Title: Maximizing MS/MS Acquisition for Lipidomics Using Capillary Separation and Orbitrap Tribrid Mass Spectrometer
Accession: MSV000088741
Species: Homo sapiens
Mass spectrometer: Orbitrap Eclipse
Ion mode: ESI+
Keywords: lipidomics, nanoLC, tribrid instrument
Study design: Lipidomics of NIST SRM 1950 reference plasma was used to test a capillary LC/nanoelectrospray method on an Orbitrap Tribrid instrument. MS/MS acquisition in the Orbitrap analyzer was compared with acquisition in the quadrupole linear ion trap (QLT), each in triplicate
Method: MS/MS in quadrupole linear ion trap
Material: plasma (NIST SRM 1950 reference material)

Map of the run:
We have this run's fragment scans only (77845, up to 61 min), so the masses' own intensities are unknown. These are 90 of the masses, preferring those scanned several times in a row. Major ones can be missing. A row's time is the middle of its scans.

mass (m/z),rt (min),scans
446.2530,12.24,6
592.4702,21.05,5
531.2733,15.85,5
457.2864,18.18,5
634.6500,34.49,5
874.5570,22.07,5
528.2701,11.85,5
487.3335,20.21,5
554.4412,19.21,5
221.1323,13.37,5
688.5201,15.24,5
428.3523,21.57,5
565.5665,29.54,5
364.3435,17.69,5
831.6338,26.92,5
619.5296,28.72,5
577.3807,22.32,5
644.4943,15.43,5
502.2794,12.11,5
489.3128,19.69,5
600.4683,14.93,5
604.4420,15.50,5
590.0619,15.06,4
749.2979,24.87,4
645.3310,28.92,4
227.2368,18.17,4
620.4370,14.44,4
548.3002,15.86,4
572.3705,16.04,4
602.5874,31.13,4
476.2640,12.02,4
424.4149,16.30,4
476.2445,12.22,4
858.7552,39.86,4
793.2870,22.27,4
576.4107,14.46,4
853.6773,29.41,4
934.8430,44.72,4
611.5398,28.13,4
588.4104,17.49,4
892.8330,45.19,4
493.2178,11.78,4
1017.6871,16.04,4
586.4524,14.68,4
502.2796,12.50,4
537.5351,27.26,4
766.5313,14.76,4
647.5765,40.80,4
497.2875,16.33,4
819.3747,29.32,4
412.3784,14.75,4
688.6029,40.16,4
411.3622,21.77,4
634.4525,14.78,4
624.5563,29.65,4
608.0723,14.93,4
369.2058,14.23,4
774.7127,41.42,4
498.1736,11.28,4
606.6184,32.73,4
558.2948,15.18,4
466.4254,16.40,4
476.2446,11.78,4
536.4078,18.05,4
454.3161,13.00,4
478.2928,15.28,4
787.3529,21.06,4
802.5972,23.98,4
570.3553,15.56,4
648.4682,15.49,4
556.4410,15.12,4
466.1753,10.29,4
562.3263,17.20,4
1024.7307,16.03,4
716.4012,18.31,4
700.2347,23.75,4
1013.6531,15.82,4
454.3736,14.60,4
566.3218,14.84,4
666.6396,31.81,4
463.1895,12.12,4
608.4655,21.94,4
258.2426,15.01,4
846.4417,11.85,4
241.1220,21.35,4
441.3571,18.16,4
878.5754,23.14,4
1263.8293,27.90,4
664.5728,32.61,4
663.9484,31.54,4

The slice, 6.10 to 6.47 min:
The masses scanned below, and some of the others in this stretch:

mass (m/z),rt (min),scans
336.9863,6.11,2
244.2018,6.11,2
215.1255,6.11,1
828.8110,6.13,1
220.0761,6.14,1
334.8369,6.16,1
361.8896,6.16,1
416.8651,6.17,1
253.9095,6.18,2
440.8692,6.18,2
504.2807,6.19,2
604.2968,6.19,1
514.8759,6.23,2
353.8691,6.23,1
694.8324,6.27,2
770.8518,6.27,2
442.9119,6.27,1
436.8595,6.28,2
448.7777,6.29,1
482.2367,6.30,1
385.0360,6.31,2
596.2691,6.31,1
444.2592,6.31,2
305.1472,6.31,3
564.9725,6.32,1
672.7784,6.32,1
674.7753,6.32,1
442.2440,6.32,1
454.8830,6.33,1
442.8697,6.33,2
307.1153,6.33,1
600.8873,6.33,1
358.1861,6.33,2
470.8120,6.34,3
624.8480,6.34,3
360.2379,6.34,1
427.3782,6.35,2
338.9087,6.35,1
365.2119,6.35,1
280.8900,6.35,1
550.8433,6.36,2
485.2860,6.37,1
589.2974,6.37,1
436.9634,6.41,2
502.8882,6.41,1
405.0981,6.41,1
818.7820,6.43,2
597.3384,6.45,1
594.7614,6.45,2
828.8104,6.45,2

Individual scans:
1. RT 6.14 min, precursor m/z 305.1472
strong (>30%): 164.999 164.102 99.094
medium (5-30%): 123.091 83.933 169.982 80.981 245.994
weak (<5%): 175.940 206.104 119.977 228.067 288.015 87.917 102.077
Composition C14H22N2NaO4+; not identified further. This scan alone may not settle the call. Much of the strong signal is not assigned to this ion.

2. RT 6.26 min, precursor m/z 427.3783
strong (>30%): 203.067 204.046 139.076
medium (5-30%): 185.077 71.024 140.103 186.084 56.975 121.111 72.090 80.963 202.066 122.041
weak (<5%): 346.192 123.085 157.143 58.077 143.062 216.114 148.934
Composition C26H51O4+; not identified further. This scan alone may not settle the call. Much of the strong signal is not assigned to this ion.

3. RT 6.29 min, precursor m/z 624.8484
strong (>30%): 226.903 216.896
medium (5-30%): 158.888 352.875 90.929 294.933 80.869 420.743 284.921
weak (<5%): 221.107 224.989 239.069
Reads as inorganic or metal-containing ion. Estimated probability 0.65.

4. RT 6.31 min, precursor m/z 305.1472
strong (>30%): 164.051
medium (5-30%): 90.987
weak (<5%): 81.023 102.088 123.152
Composition C14H22N2NaO4+; not identified further. This scan alone may not settle the call.

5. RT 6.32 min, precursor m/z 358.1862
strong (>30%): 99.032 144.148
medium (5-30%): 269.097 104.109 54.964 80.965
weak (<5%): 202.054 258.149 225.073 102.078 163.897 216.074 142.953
Tentative composition C17H28NO7+. This scan alone may not settle the call. Estimated probability 0.78.
Fragment ions:
  258.149 = C16H20NO2+

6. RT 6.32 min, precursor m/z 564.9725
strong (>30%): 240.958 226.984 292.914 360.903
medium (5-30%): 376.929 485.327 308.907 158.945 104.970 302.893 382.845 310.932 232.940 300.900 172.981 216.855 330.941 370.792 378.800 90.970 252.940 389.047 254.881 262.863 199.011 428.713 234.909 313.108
Reads as inorganic or metal-containing ion. Estimated probability 0.65.

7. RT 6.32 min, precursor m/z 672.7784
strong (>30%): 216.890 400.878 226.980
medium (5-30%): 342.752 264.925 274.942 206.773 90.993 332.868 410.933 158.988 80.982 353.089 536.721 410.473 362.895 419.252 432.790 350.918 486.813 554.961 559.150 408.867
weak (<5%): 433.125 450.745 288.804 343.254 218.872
Reads as inorganic or metal-containing ion. Estimated probability 0.65.

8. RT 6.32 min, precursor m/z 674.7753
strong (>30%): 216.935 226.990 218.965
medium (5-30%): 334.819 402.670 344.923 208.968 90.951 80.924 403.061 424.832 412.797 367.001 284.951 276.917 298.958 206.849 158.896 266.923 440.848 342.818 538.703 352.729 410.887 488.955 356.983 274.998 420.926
Reads as inorganic or metal-containing ion. Estimated probability 0.65.

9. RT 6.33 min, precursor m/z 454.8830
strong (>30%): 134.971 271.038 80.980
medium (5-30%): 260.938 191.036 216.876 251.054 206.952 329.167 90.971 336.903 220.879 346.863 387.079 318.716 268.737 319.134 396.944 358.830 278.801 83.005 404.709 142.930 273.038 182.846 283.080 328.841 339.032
Reads as inorganic or metal-containing ion. Estimated probability 0.65.

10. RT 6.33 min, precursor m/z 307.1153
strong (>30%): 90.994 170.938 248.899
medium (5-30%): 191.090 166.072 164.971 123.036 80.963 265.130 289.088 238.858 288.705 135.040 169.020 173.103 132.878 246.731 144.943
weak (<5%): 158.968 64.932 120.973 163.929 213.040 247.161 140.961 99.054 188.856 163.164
No formula scored well. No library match.

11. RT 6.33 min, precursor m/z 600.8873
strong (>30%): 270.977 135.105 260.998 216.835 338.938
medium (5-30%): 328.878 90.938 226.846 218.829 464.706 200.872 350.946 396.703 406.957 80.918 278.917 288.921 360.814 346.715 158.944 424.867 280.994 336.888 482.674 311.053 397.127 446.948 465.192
Reads as inorganic or metal-containing ion. Estimated probability 0.65.

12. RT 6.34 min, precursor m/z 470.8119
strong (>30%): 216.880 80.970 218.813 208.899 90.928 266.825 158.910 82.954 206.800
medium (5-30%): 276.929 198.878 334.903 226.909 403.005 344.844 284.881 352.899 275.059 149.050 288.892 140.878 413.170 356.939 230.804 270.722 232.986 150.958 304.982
Reads as inorganic or metal-containing ion. Estimated probability 0.65.

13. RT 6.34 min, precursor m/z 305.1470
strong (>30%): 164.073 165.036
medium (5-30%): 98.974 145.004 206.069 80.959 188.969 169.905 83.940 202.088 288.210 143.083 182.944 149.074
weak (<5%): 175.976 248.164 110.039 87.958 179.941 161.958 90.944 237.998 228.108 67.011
Composition C14H22N2NaO4+; not identified further. This scan alone may not settle the call. Much of the strong signal is not assigned to this ion.

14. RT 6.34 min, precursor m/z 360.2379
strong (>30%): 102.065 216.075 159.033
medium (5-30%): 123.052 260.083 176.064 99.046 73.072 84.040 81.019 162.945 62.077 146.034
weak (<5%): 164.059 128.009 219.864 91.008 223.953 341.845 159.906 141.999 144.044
Tentative composition C18H34NO6+. This scan alone may not settle the call. Much of the strong signal is not assigned to this ion.

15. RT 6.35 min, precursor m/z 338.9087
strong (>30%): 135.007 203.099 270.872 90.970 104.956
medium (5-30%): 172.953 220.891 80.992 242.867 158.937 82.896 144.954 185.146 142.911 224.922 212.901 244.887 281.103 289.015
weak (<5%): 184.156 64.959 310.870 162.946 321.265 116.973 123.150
Reads as inorganic or metal-containing ion. Estimated probability 0.65.

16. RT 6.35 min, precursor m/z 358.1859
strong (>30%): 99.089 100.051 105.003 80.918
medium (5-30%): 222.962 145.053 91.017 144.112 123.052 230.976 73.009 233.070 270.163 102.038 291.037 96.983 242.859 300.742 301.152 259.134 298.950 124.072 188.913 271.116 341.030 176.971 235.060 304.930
Tentative composition C17H28NO7+. This scan alone may not settle the call. Much of the strong signal is not assigned to this ion.

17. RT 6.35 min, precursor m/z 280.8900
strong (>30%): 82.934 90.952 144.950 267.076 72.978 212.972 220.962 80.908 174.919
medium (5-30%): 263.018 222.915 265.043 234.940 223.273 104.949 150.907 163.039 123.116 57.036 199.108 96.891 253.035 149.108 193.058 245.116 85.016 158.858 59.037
No formula scored well. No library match.

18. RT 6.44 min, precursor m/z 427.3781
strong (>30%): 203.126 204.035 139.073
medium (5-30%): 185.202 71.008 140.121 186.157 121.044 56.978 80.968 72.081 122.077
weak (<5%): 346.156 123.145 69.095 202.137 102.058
Composition C26H51O4+; not identified further. This scan alone may not settle the call. Much of the strong signal is not assigned to this ion.

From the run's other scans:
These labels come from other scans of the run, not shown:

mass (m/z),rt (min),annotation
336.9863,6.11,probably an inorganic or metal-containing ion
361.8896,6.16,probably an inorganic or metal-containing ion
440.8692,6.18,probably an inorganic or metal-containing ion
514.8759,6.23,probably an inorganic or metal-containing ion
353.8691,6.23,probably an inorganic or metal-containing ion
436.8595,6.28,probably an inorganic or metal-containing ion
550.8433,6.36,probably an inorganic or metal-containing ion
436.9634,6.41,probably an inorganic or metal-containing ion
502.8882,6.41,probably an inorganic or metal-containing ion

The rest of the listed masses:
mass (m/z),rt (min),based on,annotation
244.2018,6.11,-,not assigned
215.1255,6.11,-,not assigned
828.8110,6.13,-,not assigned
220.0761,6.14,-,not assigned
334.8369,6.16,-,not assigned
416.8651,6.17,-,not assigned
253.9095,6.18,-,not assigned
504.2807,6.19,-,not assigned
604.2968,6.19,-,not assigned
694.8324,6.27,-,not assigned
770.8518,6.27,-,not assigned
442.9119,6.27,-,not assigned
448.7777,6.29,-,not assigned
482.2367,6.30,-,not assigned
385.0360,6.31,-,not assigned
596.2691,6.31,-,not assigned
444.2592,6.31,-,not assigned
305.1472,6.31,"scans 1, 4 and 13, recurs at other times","probably C14H22N2NaO4+ (the spectrum may be mixed) (perhaps background, or a peak's tail)"
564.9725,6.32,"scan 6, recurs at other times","probably an inorganic or metal-containing ion (perhaps background, or a peak's tail)"
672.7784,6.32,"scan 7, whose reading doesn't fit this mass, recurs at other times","not assigned (perhaps background, or a peak's tail)"
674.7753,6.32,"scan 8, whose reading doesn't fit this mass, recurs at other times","not assigned (perhaps background, or a peak's tail)"
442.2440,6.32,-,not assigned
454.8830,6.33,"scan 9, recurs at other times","probably an inorganic or metal-containing ion (perhaps background, or a peak's tail)"
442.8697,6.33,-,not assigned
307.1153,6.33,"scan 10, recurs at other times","not assigned (perhaps background, or a peak's tail)"
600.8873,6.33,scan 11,probably an inorganic or metal-containing ion
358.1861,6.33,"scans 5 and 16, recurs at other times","tentatively C17H28NO7+ (perhaps background, or a peak's tail)"
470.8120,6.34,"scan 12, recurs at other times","probably an inorganic or metal-containing ion (perhaps background, or a peak's tail)"
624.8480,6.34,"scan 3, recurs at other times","probably an inorganic or metal-containing ion (perhaps background, or a peak's tail)"
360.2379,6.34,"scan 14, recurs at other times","tentatively C18H34NO6+ (the spectrum may be mixed) (perhaps background, or a peak's tail)"
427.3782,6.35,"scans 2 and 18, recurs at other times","probably C26H51O4+ (the spectrum may be mixed) (perhaps background, or a peak's tail)"
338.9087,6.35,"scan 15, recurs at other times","probably an inorganic or metal-containing ion (perhaps background, or a peak's tail)"
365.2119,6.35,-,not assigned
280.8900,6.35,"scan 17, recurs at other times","not assigned (perhaps background, or a peak's tail)"
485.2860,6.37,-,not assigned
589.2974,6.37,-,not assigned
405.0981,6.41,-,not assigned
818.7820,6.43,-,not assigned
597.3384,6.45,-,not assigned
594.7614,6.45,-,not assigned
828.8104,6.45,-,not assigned